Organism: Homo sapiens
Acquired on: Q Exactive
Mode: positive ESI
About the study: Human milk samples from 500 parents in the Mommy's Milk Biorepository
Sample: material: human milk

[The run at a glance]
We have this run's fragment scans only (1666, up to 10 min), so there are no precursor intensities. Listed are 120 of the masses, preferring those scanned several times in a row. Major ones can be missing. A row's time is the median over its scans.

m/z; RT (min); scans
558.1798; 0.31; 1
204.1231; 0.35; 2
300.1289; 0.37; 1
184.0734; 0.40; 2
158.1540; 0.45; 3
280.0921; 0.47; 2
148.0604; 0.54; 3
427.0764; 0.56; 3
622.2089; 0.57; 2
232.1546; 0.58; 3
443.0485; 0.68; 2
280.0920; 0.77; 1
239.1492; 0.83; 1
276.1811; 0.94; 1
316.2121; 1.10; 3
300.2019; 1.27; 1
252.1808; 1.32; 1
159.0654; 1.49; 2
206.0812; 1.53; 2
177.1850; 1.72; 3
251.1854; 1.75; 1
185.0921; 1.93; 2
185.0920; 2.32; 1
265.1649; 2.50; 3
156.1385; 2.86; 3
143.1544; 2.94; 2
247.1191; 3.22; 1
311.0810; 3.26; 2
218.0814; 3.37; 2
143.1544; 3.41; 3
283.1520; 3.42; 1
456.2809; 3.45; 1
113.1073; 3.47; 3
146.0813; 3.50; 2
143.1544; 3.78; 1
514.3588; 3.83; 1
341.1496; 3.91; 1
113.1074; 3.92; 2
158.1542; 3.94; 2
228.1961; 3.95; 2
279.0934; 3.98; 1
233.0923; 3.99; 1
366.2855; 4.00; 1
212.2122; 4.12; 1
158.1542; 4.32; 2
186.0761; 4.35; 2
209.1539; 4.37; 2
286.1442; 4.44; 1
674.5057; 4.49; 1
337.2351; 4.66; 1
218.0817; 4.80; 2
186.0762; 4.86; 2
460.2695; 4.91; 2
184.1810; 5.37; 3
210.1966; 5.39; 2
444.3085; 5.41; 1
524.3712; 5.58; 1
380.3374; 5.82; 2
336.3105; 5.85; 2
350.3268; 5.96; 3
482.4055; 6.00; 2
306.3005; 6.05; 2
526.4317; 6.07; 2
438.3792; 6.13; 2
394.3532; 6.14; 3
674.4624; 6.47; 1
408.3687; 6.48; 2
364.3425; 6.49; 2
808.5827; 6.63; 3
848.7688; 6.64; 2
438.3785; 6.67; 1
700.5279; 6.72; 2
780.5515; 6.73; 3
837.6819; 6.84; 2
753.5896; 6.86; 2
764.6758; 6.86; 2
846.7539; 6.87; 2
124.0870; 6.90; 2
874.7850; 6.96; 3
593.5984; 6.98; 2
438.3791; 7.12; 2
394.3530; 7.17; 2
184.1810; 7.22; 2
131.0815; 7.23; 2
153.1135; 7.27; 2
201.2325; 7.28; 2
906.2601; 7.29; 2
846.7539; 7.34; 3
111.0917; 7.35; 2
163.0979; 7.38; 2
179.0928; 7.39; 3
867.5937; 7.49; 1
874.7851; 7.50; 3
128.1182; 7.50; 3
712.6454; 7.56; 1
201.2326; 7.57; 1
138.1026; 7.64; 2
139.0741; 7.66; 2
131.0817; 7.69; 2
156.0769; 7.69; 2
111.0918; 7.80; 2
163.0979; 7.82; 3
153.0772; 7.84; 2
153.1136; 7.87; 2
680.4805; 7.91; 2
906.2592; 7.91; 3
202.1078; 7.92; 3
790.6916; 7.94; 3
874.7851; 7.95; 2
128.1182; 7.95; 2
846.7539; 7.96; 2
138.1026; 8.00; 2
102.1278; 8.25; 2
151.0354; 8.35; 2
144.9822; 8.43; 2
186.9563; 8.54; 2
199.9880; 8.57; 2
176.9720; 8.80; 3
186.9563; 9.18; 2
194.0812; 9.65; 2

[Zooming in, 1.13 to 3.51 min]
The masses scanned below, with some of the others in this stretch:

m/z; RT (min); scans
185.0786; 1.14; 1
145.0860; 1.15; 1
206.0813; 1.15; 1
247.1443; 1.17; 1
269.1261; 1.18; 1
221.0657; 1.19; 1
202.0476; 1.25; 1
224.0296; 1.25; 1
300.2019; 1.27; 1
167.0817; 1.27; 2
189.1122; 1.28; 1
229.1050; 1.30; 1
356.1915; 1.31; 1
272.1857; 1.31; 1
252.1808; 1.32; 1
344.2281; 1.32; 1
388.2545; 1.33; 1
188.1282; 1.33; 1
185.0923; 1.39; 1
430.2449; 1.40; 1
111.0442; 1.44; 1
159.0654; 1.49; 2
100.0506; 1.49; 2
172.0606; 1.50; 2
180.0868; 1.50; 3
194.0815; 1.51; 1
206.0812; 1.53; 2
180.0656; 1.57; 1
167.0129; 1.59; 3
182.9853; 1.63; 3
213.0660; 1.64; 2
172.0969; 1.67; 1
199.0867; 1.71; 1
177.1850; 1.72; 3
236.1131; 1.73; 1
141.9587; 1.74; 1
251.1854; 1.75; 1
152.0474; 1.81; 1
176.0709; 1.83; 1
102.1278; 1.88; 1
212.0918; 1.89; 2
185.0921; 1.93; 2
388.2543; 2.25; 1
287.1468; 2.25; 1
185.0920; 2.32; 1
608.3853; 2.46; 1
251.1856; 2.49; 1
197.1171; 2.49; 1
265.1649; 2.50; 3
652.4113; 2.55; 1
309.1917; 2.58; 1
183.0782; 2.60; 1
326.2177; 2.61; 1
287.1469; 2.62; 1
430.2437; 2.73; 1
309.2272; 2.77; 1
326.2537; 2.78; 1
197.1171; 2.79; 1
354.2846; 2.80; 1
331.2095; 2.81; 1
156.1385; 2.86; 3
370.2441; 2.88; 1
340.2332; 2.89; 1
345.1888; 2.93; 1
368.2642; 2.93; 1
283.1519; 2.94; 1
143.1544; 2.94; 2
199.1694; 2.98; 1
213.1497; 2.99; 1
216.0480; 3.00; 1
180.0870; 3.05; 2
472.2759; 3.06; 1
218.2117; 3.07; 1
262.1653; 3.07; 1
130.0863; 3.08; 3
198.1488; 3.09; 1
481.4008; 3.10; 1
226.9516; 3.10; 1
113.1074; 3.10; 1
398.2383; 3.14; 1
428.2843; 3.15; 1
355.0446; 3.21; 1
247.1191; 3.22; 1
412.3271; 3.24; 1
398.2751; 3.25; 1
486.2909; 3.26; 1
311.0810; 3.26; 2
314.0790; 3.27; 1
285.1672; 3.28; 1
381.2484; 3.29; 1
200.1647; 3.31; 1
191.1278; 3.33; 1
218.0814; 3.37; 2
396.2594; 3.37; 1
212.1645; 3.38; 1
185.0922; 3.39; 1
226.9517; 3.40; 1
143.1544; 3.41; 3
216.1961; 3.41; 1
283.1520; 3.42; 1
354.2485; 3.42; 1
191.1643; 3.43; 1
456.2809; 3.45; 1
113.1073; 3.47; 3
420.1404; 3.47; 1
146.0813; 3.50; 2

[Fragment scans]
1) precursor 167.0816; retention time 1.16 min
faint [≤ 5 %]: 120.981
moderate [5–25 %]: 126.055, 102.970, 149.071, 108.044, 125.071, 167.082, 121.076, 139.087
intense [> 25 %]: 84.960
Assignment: C8H11N2O2+; most likely C8H10N2O2 as [M+H]+. No structure assigned. Some main peaks are unassigned, so the spectrum may be mixed.

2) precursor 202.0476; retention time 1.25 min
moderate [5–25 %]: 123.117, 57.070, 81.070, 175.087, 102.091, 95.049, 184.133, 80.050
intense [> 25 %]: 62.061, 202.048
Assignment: The ion is C9H9NNaO3+. Another ion of the same compound would help confirm this.

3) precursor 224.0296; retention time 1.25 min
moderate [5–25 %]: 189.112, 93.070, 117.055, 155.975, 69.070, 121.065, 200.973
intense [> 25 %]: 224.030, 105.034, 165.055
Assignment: Unknown.

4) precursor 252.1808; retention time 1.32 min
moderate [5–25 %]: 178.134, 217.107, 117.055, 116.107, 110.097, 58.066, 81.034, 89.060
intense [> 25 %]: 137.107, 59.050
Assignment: The ion is C11H26NO5+. This scan alone may not settle the call. Some main peaks are unassigned, so the spectrum may be mixed.

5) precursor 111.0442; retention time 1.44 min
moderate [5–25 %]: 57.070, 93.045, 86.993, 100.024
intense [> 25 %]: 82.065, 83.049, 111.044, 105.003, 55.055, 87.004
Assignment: C6H7O2+; most likely C6H6O2 as [M+H]+. No structure assigned.

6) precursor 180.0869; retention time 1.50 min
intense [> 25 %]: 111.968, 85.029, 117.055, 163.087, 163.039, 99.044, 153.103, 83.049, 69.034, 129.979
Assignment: Best ion formula, uncertain: C6H14NO5+.

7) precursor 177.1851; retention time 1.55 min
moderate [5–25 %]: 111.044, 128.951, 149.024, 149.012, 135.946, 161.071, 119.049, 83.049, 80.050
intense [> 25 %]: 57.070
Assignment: Best ion formula, uncertain: C10H25O2+.
Annotated peaks:
- 57.070 C4H9+

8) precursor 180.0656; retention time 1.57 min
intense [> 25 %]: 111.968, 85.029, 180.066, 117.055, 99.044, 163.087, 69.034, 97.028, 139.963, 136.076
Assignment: Precursor loses CO2 to 136.076. Fragments with one fitting formula: 136.076 C8H10NO+, 99.044 C5H7O2+, 97.028 C5H5O2+, 85.029 C4H5O2+, 69.034 C4H5O+. Possible markers: 136.076 (tyrosine immonium).

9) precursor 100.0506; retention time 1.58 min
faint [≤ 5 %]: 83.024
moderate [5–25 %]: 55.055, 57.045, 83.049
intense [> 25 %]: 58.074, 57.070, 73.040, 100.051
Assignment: C3H6N3O+; most likely C3H5N3O as [M+H]+. No structure assigned. Some main peaks are unassigned, so the spectrum may be mixed.

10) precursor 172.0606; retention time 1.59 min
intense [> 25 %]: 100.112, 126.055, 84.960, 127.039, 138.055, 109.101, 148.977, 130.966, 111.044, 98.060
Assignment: The ion is C7H10NO4+. This scan alone may not settle the call.

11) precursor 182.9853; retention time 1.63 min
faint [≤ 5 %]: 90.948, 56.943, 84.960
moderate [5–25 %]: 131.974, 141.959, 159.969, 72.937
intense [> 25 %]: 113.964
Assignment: Reads as inorganic or metal-containing ion.

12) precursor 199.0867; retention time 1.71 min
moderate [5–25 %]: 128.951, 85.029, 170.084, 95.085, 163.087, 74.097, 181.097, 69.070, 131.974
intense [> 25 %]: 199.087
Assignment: Fragments with one fitting formula: 95.085 C7H11+, 69.070 C5H9+.

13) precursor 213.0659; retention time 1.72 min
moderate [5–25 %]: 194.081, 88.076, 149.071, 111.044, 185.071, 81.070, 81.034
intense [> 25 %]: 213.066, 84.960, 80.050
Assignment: Best ion formula, uncertain: C12H9N2O2+. This scan alone may not settle the call.

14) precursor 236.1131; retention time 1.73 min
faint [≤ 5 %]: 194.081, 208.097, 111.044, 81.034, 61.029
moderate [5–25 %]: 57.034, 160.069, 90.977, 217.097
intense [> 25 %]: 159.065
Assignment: [M+NH4]+ of C9H14O6, probably triacetin, CC(=O)OCC(COC(C)=O)OC(C)=O.
Candidates for C9H14O6 [M+NH4]+, with the chance of each:
- triacetin, CC(=O)OCC(COC(C)=O)OC(C)=O: 0.86
- something else: 0.14
Annotated peaks:
- 57.034 C3H5O+
- 159.065 C7H11O4+ (C2H7NO2 lost)

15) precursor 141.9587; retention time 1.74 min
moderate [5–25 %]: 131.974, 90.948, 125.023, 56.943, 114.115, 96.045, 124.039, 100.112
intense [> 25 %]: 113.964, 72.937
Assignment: Reads as inorganic or metal-containing ion.

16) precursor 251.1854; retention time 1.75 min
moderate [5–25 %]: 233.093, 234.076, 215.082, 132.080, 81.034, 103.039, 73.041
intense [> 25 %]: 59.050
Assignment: Best ion formula, uncertain: C12H27O5+.
Candidates for C12H26O5 [M+H]+, with the chance of each:
- Tetrapropylene glycol, CC(O)COC(C)COC(C)COC(C)CO: 0.34
- something else: 0.66
Annotated peaks:
- 59.050 C3H7O+
- 81.034 C5H5O+
- 103.039 C4H7O3+

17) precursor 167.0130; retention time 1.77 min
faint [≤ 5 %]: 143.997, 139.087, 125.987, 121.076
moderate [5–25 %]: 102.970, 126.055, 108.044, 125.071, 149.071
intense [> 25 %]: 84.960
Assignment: Reads as calcium adduct ion (CaC5H7N2O2+).

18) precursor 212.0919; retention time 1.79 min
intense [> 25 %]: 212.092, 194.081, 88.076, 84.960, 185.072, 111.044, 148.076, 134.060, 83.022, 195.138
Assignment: Precursor loses H2O to 194.081, CH2O2 + H2O to 148.076. Fragments with one fitting formula: 111.044 C6H7O2+, 88.076 C4H10NO+.

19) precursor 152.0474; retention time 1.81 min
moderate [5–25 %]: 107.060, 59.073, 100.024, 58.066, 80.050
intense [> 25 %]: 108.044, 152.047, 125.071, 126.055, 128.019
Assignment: Best ion formula, uncertain: C6H11KNO+. Another ion of the same compound would help confirm this. Some main peaks are unassigned, so the spectrum may be mixed.

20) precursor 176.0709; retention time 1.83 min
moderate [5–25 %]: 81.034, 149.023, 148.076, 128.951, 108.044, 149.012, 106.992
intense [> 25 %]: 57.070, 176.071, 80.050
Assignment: The ion is C10H10NO2+. This scan alone may not settle the call.

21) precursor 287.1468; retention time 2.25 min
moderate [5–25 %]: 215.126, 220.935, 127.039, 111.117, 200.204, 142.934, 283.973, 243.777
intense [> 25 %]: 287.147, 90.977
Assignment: The ion is C12H24NaO6+. This scan alone may not settle the call.

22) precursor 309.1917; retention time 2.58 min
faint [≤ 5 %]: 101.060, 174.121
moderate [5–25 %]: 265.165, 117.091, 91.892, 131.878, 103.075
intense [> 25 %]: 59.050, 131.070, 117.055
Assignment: Best ion formula, uncertain: C14H29O7+. This scan alone may not settle the call.
Candidates for C14H28O7 [M+H]+, with the chance of each:
- CC(CO)OCC(C)OCC(C)OCC(C)OCC(=O)O: 0.12
- CC(O)COC(C)COC(C)COC(C)COC(=O)CO (in silico): 0.04
- something else: 0.84
Annotated peaks:
- 59.050 C3H7O+
- 101.060 C5H9O2+
- 103.075 C5H11O2+
- 117.055 C5H9O3+
- 117.091 C6H13O2+
- 131.070 C6H11O3+
- 265.165 C12H25O6+ (C2H4O lost)

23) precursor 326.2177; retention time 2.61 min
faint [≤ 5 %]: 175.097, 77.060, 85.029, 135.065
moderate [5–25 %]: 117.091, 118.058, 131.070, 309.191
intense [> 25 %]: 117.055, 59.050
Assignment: C14H32NO7+; most likely C14H28O7 as [M+NH4]+. No structure assigned.
Annotated peaks:
- 59.050 C3H7O+
- 117.055 C5H9O3+
- 117.091 C6H13O2+
- 131.070 C6H11O3+
- 175.097 C8H15O4+
- 309.191 C14H29O7+ (NH3 lost)

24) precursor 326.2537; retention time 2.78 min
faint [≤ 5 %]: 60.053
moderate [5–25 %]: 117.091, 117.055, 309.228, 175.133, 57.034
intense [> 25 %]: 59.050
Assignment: Tentatively PPG (5), CC(O)COC(C)COC(C)COC(C)COC(C)CO (C15H32O6, [M+NH4]+). Class: Organooxygen compounds.
Candidates for C15H32O6 [M+NH4]+, with the chance of each:
- PPG (5), CC(O)COC(C)COC(C)COC(C)COC(C)CO: 0.70
- OCCCOCCCOCCCOCCCOCCCO: 0.09
- CC(O)COCC(C)OC(C)COCC(C)OC(C)CO: 0.03
- something else: 0.18
Annotated peaks:
- 57.034 C3H5O+
- 59.050 C3H7O+
- 117.055 C5H9O3+
- 117.091 C6H13O2+
- 175.133 C9H19O3+
- 309.228 C15H33O6+ (NH3 lost)

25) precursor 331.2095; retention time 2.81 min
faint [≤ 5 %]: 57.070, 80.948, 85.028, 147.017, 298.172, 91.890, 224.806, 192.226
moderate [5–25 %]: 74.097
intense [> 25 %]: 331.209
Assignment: Comes out with scan 24, and the two masses fit one molecule, C15H32O6, as [M+NH4]+ there and [M+Na]+ here. The ion is then C15H32NaO6+.

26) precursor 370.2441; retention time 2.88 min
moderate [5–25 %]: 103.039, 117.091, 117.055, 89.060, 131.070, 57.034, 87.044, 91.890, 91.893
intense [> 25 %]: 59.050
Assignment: C16H36NO8+; most likely C16H32O8 as [M+NH4]+. No structure assigned. Class: Carboxylic acids and derivatives.
Candidates for C16H32O8 [M+NH4]+, with the chance of each:
- CC(C)(C)OC(=O)COCCOCCOCCOCCOCCO: 0.19
- something else: 0.81
Annotated peaks:
- 57.034 C3H5O+
- 59.050 C3H7O+
- 87.044 C4H7O2+
- 89.060 C4H9O2+
- 103.039 C4H7O3+
- 117.055 C5H9O3+
- 117.091 C6H13O2+
- 131.070 C6H11O3+

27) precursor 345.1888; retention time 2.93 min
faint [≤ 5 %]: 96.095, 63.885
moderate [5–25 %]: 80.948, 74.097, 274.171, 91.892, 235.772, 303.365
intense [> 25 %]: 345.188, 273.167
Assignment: Best ion formula, uncertain: C15H30NaO7+. This scan alone may not settle the call.

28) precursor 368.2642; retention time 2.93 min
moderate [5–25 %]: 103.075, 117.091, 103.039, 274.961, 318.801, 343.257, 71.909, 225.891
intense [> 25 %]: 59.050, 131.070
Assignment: Candidate ion formulas, none certain: C17H38NO7+, score 0.68. Top candidate: [M+NH4]+ of C17H34O7. Assuming C17H38NO7+: assigned product ions: 131.070 C6H11O3+, 117.091 C6H13O2+, 103.075 C5H11O2+, 103.039 C4H7O3+, 59.050 C3H7O+.

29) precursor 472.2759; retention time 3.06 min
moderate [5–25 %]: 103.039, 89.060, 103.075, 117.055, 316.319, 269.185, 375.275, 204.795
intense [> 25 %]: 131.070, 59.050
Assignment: Tentatively CCOC(=O)COCCOCCOCCOCCOCCOCCOCC(=O)OCC (C20H38O11, [M+NH4]+).
Candidates for C20H38O11 [M+NH4]+, with the chance of each:
- CCOC(=O)COCCOCCOCCOCCOCCOCCOCC(=O)OCC: 0.56
- something else: 0.44
Annotated peaks:
- 59.050 C3H7O+
- 89.060 C4H9O2+
- 103.039 C4H7O3+
- 103.075 C5H11O2+
- 117.055 C5H9O3+
- 131.070 C6H11O3+

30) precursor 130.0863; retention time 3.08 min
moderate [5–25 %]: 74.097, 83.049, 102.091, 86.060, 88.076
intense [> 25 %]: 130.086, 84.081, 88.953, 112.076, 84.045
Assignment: C6H12NO2+; most likely C6H11NO2 as [M+H]+. No structure assigned.
Annotated peaks:
- 74.097 C4H12N+ (C2O2 lost)
- 83.049 C5H7O+ (CH5NO lost)
- 84.045 C4H6NO+ (C2H6O lost)
- 84.081 C5H10N+ (CH2O2 lost)
- 86.060 C4H8NO+ (C2H4O lost)
- 88.076 C4H10NO+ (C2H2O lost)
- 102.091 C5H12NO+ (CO lost)
- 112.076 C6H10NO+ (H2O lost)
- 130.086 C6H12NO2+ (precursor)

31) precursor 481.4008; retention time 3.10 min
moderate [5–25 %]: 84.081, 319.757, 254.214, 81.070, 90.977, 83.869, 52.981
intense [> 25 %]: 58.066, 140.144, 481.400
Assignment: [M+H]+ of C28H52N2O4, probably Bis(2,2,6,6-tetramethyl-4-piperidyl)sebacate, CC1(C)CC(OC(=O)CCCCCCCCC(=O)OC2CC(C)(C)NC(C)(C)C2)CC(C)(C)N1.
Candidates for C28H52N2O4 [M+H]+, with the chance of each:
- Bis(2,2,6,6-tetramethyl-4-piperidyl)sebacate, CC1(C)CC(OC(=O)CCCCCCCCC(=O)OC2CC(C)(C)NC(C)(C)C2)CC(C)(C)N1: 0.76
- something else: 0.24
Annotated peaks:
- 58.066 C3H8N+
- 81.070 C6H9+
- 84.081 C5H10N+ tetrahydropyridinium (piperidine type)
- 140.144 C9H18N+ (piece *C1CC(C)(C)NC(C)(C)C1)
- 481.400 C28H53N2O4+ (precursor)

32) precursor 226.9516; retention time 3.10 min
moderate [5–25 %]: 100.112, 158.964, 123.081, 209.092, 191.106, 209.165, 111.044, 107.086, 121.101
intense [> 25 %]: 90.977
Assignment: Reads as salt cluster ion.

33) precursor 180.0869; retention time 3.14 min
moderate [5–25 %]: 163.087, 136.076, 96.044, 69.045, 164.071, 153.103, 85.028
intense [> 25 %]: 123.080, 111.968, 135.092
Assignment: Best ion formula, uncertain: C6H14NO5+. Some main peaks are unassigned, so the spectrum may be mixed.

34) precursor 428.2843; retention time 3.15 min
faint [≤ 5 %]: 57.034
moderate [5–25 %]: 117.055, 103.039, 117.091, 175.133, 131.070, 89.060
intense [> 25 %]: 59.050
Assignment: Best ion formula, uncertain: C19H42NO9+. This scan alone may not settle the call.
Candidates for C19H38O9 [M+NH4]+, with the chance of each:
- C=CCOCCOCCOCCOCCOCCOCCOCCOCCO: 0.21
- CC(C)(C)OC(=O)CCOCCOCCOCCOCCOCCOCCO: 0.09
- C=C(C)OCCOCCOCCOCCOCCOCCOCCOCCO: 0.05
- something else: 0.65
Annotated peaks:
- 59.050 C3H7O+
- 89.060 C4H9O2+
- 103.039 C4H7O3+
- 117.055 C5H9O3+
- 117.091 C6H13O2+
- 131.070 C6H11O3+
- 175.133 C9H19O3+

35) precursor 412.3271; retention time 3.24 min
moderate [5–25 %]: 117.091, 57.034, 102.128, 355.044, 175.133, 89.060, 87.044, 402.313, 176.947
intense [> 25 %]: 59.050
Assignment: C20H46NO7+; most likely C20H42O7 as [M+NH4]+. No structure assigned.
Candidates for C20H42O7 [M+NH4]+, with the chance of each:
- CCOC(C)COC(C)COC(C)COC(C)COC(C)COC(C)CO: 0.46
- CCOCC(C)OCC(C)OCC(C)OCC(C)OCC(C)OCC(C)O: 0.27
- something else: 0.27
Annotated peaks:
- 57.034 C3H5O+
- 59.050 C3H7O+
- 87.044 C4H7O2+
- 89.060 C4H9O2+
- 117.091 C6H13O2+
- 175.133 C9H19O3+

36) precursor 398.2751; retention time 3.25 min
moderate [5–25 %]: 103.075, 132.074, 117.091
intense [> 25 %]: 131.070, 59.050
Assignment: C18H40NO8+; most likely C18H36O8 as [M+NH4]+. No structure assigned.
Candidates for C18H36O8 [M+NH4]+, with the chance of each:
- CC(O)COC(C)COC(C)COC(C)COC(C)COC(C)C(=O)O (in silico): 0.20
- CC(O)COC(C)COC(C)COC(C)C(=O)OC(C)COC(C)CO: 0.03
- something else: 0.77
Annotated peaks:
- 59.050 C3H7O+
- 103.075 C5H11O2+
- 117.091 C6H13O2+
- 131.070 C6H11O3+

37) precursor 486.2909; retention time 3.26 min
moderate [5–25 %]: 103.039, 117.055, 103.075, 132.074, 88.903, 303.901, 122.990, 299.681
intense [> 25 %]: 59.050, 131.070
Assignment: Best ion formula, uncertain: C21H44NO11+. The call may need more than this one scan.
Candidates for C21H40O11 [M+NH4]+, with the chance of each:
- COC(=O)COCCOCCOCCOCCOCCOCCOCC(=O)OC(C)(C)C: 0.35
- CC(C)(C)OC(=O)COCCOCCOCCOCCOCCOCCOCCC(=O)O: 0.08
- something else: 0.57
Annotated peaks:
- 59.050 C3H7O+
- 103.039 C4H7O3+
- 103.075 C5H11O2+
- 117.055 C5H9O3+
- 131.070 C6H11O3+

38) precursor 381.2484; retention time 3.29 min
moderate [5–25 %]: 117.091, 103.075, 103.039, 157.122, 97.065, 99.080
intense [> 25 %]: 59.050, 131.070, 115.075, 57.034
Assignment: Comes out with scan 36, and together they fit one molecule, C18H36O8, as [M+NH4]+ there and [M+H]+ here. That would make the ion C18H37O8+.
Candidates for C18H36O8 [M+H]+, with the chance of each:
- CC(O)COC(C)COC(C)COC(C)COC(C)COC(C)C(=O)O (in silico): 0.18
- CC(O)COC(C)COC(C)COC(C)C(=O)OC(C)COC(C)CO: 0.05
- CC(O)COC(C)COC(C)COC(C)COC(C)COCCC(=O)O: 0.03
- something else: 0.74
Annotated peaks:
- 57.034 C3H5O+
- 59.050 C3H7O+
- 97.065 C6H9O+
- 99.080 C6H11O+
- 103.039 C4H7O3+
- 103.075 C5H11O2+
- 115.075 C6H11O2+
- 117.091 C6H13O2+
- 131.070 C6H11O3+
- 157.122 C9H17O2+

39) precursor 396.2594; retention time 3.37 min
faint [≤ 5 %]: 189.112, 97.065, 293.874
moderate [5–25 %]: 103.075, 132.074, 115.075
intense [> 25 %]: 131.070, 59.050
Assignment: C18H38NO8+; most likely C18H34O8 as [M+NH4]+. No structure assigned.
Annotated peaks:
- 59.050 C3H7O+
- 103.075 C5H11O2+
- 115.075 C6H11O2+
- 131.070 C6H11O3+
- 189.112 C9H17O4+

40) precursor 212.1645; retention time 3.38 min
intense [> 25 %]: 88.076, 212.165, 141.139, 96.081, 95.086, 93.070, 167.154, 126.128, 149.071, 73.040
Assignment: The ion is C12H22NO2+.
Annotated peaks:
- 88.076 C4H10NO+
- 93.070 C7H9+
- 95.086 C7H11+
- 96.081 C6H10N+
- 126.128 C8H16N+ (C4H6O2 lost)
- 212.165 C12H22NO2+ (precursor)

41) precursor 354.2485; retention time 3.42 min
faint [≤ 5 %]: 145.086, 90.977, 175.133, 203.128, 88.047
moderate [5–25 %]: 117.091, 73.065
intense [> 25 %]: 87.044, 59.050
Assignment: C16H36NO7+; most likely C16H32O7 as [M+NH4]+. No structure assigned.
Candidates for C16H32O7 [M+NH4]+, with the chance of each:
- CC(O)COC(C)COC(C)COC(C)COC(C)COC=O (in silico): 0.11
- CC(COC(C)COC(C)COC(C)COC(C)CO)OC=O (in silico): 0.05
- something else: 0.84
Annotated peaks:
- 59.050 C3H7O+
- 73.065 C4H9O+
- 87.044 C4H7O2+
- 117.091 C6H13O2+
- 145.086 C7H13O3+

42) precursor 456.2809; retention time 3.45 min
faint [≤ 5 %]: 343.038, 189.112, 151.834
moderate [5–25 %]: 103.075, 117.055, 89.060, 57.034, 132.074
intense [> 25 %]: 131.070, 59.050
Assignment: C20H42NO10+; most likely C20H38O10 as [M+NH4]+. No structure assigned.
Annotated peaks:
- 57.034 C3H5O+
- 59.050 C3H7O+
- 89.060 C4H9O2+
- 103.075 C5H11O2+
- 117.055 C5H9O3+
- 131.070 C6H11O3+
- 189.112 C9H17O4+

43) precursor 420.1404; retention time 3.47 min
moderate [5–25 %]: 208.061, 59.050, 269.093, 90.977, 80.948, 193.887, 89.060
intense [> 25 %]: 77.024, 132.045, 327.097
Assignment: Fragments with one fitting formula: 89.060 C4H9O2+, 77.024 C2H5O3+, 59.050 C3H7O+. Candidate ion formulas, none certain: C19H22N3O8+, score 0.48.

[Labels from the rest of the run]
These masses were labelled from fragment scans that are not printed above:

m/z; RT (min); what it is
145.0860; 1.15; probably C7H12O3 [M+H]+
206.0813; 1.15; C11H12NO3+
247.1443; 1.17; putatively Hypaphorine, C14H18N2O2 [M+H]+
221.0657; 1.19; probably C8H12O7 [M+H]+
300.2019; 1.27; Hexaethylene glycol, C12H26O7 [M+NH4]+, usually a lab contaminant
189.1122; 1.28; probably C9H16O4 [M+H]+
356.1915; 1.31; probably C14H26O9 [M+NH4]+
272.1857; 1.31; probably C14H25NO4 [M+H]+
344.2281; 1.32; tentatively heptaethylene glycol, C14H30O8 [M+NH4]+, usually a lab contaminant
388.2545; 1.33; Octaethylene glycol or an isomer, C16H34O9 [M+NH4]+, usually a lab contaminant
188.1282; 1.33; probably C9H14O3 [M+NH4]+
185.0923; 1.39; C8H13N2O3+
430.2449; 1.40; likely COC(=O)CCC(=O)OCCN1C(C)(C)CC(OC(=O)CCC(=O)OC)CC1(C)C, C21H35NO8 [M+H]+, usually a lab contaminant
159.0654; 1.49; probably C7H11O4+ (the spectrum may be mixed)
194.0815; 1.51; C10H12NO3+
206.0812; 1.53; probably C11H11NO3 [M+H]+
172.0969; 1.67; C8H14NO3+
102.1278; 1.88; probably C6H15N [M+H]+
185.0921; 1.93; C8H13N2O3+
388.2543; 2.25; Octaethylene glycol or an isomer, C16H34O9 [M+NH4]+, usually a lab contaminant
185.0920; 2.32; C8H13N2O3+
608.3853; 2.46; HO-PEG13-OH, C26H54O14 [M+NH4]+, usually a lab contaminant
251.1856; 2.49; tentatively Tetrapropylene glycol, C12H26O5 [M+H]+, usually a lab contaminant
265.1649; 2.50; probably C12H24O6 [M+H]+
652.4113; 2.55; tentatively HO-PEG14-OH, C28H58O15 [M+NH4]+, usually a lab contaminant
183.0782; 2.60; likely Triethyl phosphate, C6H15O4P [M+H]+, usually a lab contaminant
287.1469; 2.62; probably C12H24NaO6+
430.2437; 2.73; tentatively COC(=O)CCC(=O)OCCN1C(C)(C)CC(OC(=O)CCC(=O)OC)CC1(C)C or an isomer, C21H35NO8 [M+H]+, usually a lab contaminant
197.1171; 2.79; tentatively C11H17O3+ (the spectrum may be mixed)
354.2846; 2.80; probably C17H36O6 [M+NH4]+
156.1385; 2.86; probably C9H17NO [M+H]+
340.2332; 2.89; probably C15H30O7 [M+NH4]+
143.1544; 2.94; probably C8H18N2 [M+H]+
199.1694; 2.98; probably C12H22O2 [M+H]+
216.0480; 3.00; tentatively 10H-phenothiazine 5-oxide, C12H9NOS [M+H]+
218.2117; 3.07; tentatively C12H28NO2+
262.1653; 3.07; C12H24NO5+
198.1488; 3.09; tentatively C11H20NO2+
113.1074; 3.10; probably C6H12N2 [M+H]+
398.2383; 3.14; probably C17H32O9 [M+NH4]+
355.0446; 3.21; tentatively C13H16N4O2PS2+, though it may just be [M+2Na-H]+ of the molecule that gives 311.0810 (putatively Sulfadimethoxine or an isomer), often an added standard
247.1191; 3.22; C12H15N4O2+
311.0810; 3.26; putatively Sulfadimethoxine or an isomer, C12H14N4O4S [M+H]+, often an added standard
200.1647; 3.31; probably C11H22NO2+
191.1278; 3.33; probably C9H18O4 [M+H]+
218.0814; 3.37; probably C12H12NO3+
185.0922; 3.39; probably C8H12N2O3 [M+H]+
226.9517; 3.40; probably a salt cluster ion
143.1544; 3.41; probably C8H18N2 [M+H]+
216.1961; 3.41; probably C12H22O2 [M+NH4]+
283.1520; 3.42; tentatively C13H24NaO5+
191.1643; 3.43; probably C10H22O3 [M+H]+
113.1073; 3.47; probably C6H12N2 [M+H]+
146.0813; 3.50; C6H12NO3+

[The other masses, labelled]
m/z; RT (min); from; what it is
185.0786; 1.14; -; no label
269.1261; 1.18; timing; probably [M+Na]+ of the molecule that gives 247.1443 (putatively Hypaphorine)
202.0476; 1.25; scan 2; probably C9H9NNaO3+
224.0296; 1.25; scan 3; no label
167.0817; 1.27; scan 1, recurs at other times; probably C8H10N2O2 [M+H]+ (the spectrum may be mixed) (perhaps background, or a peak's tail)
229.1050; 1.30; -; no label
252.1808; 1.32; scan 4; probably C11H26NO5+ (the spectrum may be mixed)
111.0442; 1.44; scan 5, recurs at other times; probably C6H6O2 [M+H]+ (perhaps background, or a peak's tail)
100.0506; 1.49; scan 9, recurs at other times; probably C3H5N3O [M+H]+ (the spectrum may be mixed) (perhaps background, or a peak's tail)
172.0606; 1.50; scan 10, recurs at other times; probably C7H10NO4+ (perhaps background, or a peak's tail)
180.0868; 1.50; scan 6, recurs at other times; tentatively C6H14NO5+ (perhaps background, or a peak's tail)
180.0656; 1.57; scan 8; no label
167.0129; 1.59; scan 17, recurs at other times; probably a calcium adduct ion (perhaps background, or a peak's tail)
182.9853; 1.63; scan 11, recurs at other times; probably an inorganic or metal-containing ion (perhaps background, or a peak's tail)
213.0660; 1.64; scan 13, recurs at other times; tentatively C12H9N2O2+ (perhaps background, or a peak's tail)
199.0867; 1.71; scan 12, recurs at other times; no label (perhaps background, or a peak's tail)
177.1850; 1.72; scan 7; tentatively C10H25O2+
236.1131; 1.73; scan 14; likely triacetin, C9H14O6 [M+NH4]+
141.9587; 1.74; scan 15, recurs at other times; probably an inorganic or metal-containing ion (perhaps background, or a peak's tail)
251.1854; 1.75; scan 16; tentatively C12H27O5+
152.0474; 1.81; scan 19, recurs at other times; tentatively C6H11KNO+ (the spectrum may be mixed) (perhaps background, or a peak's tail)
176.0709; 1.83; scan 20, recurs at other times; probably C10H10NO2+ (perhaps background, or a peak's tail)
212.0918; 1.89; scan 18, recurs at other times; no label (perhaps background, or a peak's tail)
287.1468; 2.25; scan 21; probably C12H24NaO6+
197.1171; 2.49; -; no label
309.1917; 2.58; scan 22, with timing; probably [M+H]+ of the molecule that gives 326.2177 (C14H28O7)
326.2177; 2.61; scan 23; probably C14H28O7 [M+NH4]+
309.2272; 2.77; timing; probably [M+H]+ of the molecule that gives 326.2537 (tentatively PPG (5)), usually a lab contaminant
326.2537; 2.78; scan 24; tentatively PPG (5), C15H32O6 [M+NH4]+, usually a lab contaminant
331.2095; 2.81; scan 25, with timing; probably [M+Na]+ of the molecule that gives 326.2537 (tentatively PPG (5)), usually a lab contaminant
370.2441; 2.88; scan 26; probably C16H32O8 [M+NH4]+
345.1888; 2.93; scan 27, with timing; probably [M+Na]+ of the molecule that gives 340.2332 (C15H30O7)
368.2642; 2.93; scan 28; no label
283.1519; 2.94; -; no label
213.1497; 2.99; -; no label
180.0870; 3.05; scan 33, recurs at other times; tentatively C6H14NO5+ (the spectrum may be mixed) (perhaps background, or a peak's tail)
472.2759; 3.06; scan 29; tentatively CCOC(=O)COCCOCCOCCOCCOCCOCCOCC(=O)OCC, C20H38O11 [M+NH4]+, usually a lab contaminant
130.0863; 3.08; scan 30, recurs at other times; probably C6H11NO2 [M+H]+ (perhaps background, or a peak's tail)
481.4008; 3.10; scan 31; likely Bis(2,2,6,6-tetramethyl-4-piperidyl)sebacate, C28H52N2O4 [M+H]+, usually a lab contaminant
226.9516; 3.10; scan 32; probably a salt cluster ion
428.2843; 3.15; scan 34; tentatively C19H42NO9+
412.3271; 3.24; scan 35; probably C20H42O7 [M+NH4]+
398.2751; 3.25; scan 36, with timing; probably [M+NH4]+ of the molecule that gives 381.2484 (C18H36O8)
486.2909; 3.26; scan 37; tentatively C21H44NO11+
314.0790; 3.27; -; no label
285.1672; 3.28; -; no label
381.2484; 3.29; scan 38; probably C18H36O8 [M+H]+
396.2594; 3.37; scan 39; probably C18H34O8 [M+NH4]+
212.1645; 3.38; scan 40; C12H22NO2+
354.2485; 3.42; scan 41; probably C16H32O7 [M+NH4]+
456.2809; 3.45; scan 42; probably C20H38O10 [M+NH4]+
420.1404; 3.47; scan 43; no label

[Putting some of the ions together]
- At 1.17 min, 2 masses probably come from one molecule, putatively Hypaphorine (C14H18N2O2): 247.1443 [M+H]+ and 269.1261 [M+Na]+.
- At 2.61 min, 2 masses probably come from one molecule, C14H28O7: 326.2177 [M+NH4]+ and 309.1917 [M+H]+.
- At 2.78 min, 3 masses probably come from one molecule, tentatively PPG (5) (C15H32O6), usually a lab contaminant: 326.2537 [M+NH4]+, 309.2272 [M+H]+ and 331.2095 [M+Na]+.
- At 2.89 min, 2 masses probably come from one molecule, C15H30O7: 340.2332 [M+NH4]+ and 345.1888 [M+Na]+.
- At 3.29 min, 2 masses probably come from one molecule, C18H36O8: 381.2484 [M+H]+ and 398.2751 [M+NH4]+.